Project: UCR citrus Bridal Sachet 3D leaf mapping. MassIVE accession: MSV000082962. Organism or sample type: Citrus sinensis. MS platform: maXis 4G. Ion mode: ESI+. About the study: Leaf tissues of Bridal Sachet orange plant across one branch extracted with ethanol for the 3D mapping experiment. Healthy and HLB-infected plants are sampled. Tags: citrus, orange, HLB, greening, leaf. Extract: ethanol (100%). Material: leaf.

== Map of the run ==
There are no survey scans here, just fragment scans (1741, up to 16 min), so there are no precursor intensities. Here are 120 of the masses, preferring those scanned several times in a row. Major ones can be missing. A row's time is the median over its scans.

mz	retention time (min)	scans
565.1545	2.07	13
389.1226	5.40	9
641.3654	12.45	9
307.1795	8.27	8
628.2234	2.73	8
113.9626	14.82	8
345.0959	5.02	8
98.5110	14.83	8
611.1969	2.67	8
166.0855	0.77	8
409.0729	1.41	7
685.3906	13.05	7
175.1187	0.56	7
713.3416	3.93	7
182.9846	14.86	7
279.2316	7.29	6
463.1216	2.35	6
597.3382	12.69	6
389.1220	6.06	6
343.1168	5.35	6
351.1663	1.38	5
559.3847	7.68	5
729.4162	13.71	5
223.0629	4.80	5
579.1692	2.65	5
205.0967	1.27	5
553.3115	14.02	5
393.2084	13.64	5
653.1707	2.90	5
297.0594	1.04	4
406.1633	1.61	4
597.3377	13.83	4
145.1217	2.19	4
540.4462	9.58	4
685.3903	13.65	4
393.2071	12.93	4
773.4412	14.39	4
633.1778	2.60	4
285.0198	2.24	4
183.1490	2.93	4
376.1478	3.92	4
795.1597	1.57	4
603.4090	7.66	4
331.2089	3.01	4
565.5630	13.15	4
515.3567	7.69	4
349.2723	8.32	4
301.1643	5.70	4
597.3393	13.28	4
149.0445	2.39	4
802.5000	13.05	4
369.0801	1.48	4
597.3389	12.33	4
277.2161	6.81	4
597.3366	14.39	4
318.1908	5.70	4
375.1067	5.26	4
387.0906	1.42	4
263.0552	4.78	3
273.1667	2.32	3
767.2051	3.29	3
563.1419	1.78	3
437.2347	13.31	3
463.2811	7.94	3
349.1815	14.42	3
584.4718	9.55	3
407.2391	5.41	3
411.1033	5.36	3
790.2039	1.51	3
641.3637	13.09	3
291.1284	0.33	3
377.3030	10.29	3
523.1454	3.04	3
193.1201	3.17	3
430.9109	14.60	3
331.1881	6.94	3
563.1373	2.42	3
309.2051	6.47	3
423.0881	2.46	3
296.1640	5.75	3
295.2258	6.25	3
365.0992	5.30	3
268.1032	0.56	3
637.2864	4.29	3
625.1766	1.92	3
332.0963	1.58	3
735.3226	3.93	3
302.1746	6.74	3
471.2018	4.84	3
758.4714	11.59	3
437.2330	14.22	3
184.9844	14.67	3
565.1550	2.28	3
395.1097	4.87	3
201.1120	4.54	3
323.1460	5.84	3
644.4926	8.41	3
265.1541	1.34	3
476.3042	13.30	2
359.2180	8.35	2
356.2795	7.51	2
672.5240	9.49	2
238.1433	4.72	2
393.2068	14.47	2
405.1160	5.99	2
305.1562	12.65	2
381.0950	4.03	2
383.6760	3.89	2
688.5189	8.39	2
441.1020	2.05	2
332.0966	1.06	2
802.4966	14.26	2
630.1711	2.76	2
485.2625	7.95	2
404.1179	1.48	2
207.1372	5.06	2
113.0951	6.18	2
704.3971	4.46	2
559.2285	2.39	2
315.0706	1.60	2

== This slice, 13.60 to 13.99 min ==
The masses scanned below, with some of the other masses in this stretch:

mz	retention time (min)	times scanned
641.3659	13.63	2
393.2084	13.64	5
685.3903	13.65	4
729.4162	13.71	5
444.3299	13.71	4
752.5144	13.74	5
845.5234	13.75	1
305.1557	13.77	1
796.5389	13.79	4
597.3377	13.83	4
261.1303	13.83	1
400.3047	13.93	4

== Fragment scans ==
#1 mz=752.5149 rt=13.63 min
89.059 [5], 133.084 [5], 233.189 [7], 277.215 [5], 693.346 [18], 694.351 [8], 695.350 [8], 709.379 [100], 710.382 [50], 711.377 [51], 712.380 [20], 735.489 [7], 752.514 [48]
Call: Composition C38H74NO13+; not identified further. Some main peaks are unassigned, so the spectrum may be mixed.

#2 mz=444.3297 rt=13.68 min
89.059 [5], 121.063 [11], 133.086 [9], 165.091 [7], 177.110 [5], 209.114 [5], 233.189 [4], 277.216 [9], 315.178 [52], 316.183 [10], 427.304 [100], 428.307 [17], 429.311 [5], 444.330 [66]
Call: Likely CC(C)(C)CC(C)(C)c1ccc(OCCOCCOCCOCCOCCO)cc1 (C24H42O6, [M+NH4]+).
Ranked candidates for C24H42O6 [M+NH4]+:
75% CC(C)(C)CC(C)(C)c1ccc(OCCOCCOCCOCCOCCO)cc1
5% CCCCCC(C)(C)c1ccc(OCCOCCOCCOCCOCCO)cc1
20% something else
Peaks:
121.063 C8H9O+
165.091 C10H13O2+
233.189 C16H25O+ (*CCOc1ccc(C(C)(C)CC(C)(C)C)cc1)
315.178 C16H27O6+ (*c1ccc(OCCOCCOCCOCCOCCO)cc1)
427.304 C24H43O6+ (loss of NH3)
444.330 precursor

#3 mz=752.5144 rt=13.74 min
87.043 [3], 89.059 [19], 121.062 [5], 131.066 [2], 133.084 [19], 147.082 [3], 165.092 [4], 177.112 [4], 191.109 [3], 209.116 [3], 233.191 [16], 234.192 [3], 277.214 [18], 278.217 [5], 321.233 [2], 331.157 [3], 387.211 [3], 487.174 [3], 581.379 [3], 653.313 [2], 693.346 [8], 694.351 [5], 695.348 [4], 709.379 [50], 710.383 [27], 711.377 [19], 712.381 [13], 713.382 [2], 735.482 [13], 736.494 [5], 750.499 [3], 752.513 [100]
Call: Composition C38H74NO13+; not identified further.

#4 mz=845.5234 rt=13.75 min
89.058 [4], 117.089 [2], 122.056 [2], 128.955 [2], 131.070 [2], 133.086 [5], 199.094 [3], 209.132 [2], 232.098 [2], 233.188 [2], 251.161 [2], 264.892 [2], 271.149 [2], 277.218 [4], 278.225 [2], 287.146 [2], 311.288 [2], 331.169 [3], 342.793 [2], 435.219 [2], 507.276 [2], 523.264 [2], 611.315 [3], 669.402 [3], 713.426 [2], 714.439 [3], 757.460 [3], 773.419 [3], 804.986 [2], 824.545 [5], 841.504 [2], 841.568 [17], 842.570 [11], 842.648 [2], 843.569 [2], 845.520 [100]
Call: Best ion formula, uncertain: C42H78NaO15+. Another ion of the same compound would help confirm this.

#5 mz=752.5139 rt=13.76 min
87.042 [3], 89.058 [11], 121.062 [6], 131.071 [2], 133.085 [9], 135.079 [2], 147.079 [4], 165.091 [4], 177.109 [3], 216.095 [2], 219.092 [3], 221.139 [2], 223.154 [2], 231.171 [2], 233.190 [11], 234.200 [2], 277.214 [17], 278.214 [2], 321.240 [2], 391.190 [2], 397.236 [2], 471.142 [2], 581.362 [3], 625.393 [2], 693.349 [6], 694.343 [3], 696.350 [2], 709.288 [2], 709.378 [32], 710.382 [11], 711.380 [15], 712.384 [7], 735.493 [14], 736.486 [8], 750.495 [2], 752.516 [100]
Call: Composition C38H74NO13+; not identified further.
Peaks:
87.042 C4H7O2+
89.058 C4H9O2+
131.071 C6H11O3+
133.085 C6H13O3+
135.079 C9H11O+
147.079 C10H11O+
165.091 C10H13O2+
223.154 C10H23O5+
233.190 C16H25O+
277.214 C18H29O2+
321.240 C20H33O3+
391.190 C25H27O4+
397.236 C25H33O4+
735.493 C38H71O13+ (loss of NH3)
736.486 C37H70NO13+ (loss of CH4)
752.516 precursor

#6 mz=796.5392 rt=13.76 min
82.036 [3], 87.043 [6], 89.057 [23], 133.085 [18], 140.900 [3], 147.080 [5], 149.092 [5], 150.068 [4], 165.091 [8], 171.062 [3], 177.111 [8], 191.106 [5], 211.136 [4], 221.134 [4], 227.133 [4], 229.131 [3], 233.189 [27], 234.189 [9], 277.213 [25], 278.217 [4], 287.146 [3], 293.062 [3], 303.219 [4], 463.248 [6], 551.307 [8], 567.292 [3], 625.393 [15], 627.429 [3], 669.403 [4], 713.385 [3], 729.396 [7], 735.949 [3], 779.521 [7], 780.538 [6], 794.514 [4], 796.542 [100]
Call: [M+NH4]+ of C40H74O14; a weak lead is Triton X-100.13, CC(C)(C)CC(C)(C)c1ccc(OCCOCCOCCOCCOCCOCCOCCOCCOCCOCCOCCOCCOCCO)cc1 or something close to it. A better scan would help confirm this.
Ranked candidates for C40H74O14 [M+NH4]+:
30% Triton X-100.13, CC(C)(C)CC(C)(C)c1ccc(OCCOCCOCCOCCOCCOCCOCCOCCOCCOCCOCCOCCOCCO)cc1
12% CCCCCCCCc1ccc(OCCOCCOCCOCCOCCOCCOCCOCCOCCOCCOCCOCCOCCO)cc1
58% something else
Peaks:
87.043 C4H7O2+
133.085 C6H13O3+
147.080 C10H11O+
165.091 C10H13O2+
177.111 C8H17O4+
191.106 C12H15O2+
221.134 C17H17+
233.189 C16H25O+
277.213 C18H29O2+
287.146 C14H23O6+
293.062 C14H13O7+
463.248 C22H39O10+
551.307 C26H47O12+
627.429 C31H63O12+ (loss of C9H15NO2)
669.403 C32H61O14+ (loss of C8H17N)
796.542 precursor

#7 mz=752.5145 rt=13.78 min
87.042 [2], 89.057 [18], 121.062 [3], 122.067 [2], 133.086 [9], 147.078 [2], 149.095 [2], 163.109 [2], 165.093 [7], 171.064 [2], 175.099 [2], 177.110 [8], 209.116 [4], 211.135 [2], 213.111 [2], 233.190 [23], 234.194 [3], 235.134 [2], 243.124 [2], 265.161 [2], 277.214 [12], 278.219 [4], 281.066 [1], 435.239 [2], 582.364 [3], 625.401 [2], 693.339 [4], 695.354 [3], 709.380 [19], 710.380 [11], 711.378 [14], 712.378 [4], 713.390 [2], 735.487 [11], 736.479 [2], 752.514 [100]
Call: C38H74NO13+; most likely C38H70O13 as [M+NH4]+. No structure assigned.

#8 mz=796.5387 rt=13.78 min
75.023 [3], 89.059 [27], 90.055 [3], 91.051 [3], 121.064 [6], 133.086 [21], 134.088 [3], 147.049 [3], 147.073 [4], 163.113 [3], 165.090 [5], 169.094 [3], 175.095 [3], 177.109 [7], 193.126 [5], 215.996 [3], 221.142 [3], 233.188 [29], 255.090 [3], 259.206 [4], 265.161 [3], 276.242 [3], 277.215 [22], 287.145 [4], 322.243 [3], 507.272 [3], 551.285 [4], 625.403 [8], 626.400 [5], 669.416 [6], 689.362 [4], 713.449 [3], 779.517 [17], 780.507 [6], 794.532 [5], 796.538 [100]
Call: Composition C40H78NO14+; not identified further. A better scan would help confirm this.
Peaks:
89.059 C4H9O2+
121.064 C8H9O+
133.086 C6H13O3+
165.090 C10H13O2+
175.095 C8H15O4+
233.188 C16H25O+
259.206 C18H27O+
277.215 C18H29O2+
287.145 C14H23O6+
779.517 C40H75O14+ (loss of NH3)
780.507 C39H74NO14+ (loss of CH4)

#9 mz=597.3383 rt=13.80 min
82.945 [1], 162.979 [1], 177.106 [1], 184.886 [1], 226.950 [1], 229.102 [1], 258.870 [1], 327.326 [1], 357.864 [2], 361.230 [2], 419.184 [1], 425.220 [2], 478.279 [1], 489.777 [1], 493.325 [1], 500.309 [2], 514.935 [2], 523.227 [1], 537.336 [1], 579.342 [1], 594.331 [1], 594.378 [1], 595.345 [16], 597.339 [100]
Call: Composition C30H54KO9+; not identified further. Another ion of the same compound would help confirm this.

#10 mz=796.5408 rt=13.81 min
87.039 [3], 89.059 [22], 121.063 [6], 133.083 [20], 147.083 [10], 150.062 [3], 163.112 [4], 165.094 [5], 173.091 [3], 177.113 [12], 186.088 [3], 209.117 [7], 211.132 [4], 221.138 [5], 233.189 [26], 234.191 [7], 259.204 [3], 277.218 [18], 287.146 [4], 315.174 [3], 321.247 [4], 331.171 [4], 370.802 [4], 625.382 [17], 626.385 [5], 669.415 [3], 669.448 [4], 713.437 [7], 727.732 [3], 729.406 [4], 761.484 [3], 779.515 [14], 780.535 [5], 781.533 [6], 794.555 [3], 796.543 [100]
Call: Best ion formula, uncertain: C40H78NO14+.
Ranked candidates for C40H74O14 [M+NH4]+:
18% CCCCCCCCc1ccc(OCCOCCOCCOCCOCCOCCOCCOCCOCCOCCOCCOCCOCCO)cc1
11% Triton X-100.13, CC(C)(C)CC(C)(C)c1ccc(OCCOCCOCCOCCOCCOCCOCCOCCOCCOCCOCCOCCOCCO)cc1
71% something else
Peaks:
89.059 C4H9O2+
121.063 C8H9O+
163.112 C11H15O+
177.113 C8H17O4+
209.117 C12H17O3+
211.132 C12H19O3+
221.138 C10H21O5+
233.189 C16H25O+
259.204 C18H27O+
277.218 C18H29O2+
287.146 C14H23O6+
315.174 C23H23O+
331.171 C16H27O7+
625.382 C30H57O13+ (loss of C10H21NO)
779.515 C40H75O14+ (loss of NH3)
796.543 precursor

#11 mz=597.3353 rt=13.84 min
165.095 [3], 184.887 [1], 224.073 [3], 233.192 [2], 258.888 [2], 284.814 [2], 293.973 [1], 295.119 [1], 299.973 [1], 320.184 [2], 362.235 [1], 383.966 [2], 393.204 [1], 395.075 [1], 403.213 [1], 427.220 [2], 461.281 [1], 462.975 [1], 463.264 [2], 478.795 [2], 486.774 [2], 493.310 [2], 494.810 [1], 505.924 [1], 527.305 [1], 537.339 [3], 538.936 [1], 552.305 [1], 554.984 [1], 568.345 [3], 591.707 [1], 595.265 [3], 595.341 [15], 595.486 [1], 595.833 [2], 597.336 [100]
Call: Best ion formula, uncertain: C30H54KO9+. Another ion of the same compound would help confirm this.

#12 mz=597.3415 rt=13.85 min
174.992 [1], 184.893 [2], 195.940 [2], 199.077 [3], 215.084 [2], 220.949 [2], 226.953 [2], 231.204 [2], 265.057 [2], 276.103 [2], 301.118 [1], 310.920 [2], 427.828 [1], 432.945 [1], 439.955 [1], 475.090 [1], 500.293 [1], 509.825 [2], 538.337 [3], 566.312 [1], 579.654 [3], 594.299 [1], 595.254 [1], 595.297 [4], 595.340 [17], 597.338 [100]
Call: Composition C30H54KO9+; not identified further. Another ion of the same compound would help confirm this.

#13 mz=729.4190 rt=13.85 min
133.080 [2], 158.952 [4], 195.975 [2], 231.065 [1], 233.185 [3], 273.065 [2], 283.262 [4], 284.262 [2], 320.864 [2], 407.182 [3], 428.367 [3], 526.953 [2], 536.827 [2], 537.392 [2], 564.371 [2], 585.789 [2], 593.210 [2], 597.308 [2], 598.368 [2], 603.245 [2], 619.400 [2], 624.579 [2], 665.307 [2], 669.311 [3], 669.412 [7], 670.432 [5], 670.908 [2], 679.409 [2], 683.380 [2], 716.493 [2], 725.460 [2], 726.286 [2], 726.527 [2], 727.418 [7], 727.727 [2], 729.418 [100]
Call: Composition C36H66KO12+; not identified further. Another ion of the same compound would help confirm this.

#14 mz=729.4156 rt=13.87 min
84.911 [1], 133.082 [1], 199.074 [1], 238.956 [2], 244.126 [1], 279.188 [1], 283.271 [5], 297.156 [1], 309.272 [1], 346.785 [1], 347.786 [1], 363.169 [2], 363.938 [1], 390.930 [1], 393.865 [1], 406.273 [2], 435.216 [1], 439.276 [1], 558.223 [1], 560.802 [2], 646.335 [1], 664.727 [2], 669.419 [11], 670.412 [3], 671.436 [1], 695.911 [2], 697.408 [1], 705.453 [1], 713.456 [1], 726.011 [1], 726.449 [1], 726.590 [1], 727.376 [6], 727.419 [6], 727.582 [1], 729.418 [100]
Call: Composition C36H66KO12+; not identified further. Another ion of the same compound would help confirm this.

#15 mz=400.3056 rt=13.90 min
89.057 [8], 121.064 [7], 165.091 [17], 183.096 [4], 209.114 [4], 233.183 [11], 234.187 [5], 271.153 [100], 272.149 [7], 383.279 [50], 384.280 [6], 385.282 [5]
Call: [M+NH4]+ of C22H38O5; best candidate, uncertain: Triton X-45(n=4), CC(C)(C)CC(C)(C)c1ccc(OCCOCCOCCOCCO)cc1. Class: Benzene and substituted derivatives.
Ranked candidates for C22H38O5 [M+NH4]+:
66% Triton X-45(n=4), CC(C)(C)CC(C)(C)c1ccc(OCCOCCOCCOCCO)cc1
3% CCCCCC(C)(C)c1ccc(OCCOCCOCCOCCO)cc1
31% something else
Peaks:
121.064 C8H9O+
165.091 C10H13O2+
271.153 C14H23O5+ (loss of C8H19N)
272.149 C13H22NO5+ (loss of C9H20)
383.279 C22H39O5+ (loss of NH3)

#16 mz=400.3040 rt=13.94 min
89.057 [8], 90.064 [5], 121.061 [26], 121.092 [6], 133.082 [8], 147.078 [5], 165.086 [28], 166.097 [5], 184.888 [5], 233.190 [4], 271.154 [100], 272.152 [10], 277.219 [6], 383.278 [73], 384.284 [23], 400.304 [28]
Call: [M+NH4]+ of C22H38O5; best candidate, uncertain: Triton X-45(n=4), CC(C)(C)CC(C)(C)c1ccc(OCCOCCOCCOCCO)cc1. Class: Benzene and substituted derivatives. A better scan would help confirm this.
Ranked candidates for C22H38O5 [M+NH4]+:
65% Triton X-45(n=4), CC(C)(C)CC(C)(C)c1ccc(OCCOCCOCCOCCO)cc1
35% something else
Peaks:
271.154 C14H23O5+ (loss of C8H19N)
383.278 C22H39O5+ (loss of NH3)
400.304 precursor

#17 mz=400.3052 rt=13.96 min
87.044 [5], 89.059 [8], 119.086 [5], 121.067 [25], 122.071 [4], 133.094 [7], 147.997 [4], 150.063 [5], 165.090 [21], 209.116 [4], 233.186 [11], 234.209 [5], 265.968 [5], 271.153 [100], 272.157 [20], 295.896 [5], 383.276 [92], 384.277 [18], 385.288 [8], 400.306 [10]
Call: [M+NH4]+ of C22H38O5; best candidate, uncertain: Triton X-45(n=4), CC(C)(C)CC(C)(C)c1ccc(OCCOCCOCCOCCO)cc1.
Ranked candidates for C22H38O5 [M+NH4]+:
66% Triton X-45(n=4), CC(C)(C)CC(C)(C)c1ccc(OCCOCCOCCOCCO)cc1
3% CCCCCC(C)(C)c1ccc(OCCOCCOCCOCCO)cc1
31% something else
Peaks:
87.044 C4H7O2+
119.086 C9H11+
165.090 C10H13O2+
209.116 C12H17O3+
271.153 C14H23O5+ (loss of C8H19N)
383.276 C22H39O5+ (loss of NH3)
400.306 precursor

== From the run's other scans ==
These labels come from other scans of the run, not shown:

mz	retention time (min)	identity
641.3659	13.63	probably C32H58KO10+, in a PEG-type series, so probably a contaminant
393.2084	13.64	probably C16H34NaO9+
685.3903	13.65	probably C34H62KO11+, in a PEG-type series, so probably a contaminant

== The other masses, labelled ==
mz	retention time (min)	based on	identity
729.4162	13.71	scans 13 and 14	probably C36H66KO12+, in a PEG-type series, so probably a contaminant
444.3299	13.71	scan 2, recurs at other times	likely CC(C)(C)CC(C)(C)c1ccc(OCCOCCOCCOCCOCCO)cc1, C24H42O6 [M+NH4]+, usually a lab contaminant (perhaps background, or a peak's tail)
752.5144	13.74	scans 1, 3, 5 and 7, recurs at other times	probably C38H70O13 [M+NH4]+ (perhaps background, or a peak's tail)
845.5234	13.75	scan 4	tentatively C42H78NaO15+
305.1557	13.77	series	likely a PEG-type polymer or detergent, one of a series 44.026 Da apart in neutral mass
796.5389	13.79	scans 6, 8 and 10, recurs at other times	tentatively Triton X-100.13 or an isomer, C40H74O14 [M+NH4]+, usually a lab contaminant (perhaps background, or a peak's tail)
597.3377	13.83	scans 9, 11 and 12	probably C30H54KO9+, in a PEG-type series, so probably a contaminant
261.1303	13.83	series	likely a PEG-type polymer or detergent, one of a series 44.026 Da apart in neutral mass
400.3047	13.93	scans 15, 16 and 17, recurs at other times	tentatively Triton X-45(n=4), C22H38O5 [M+NH4]+, usually a lab contaminant (perhaps background, or a peak's tail)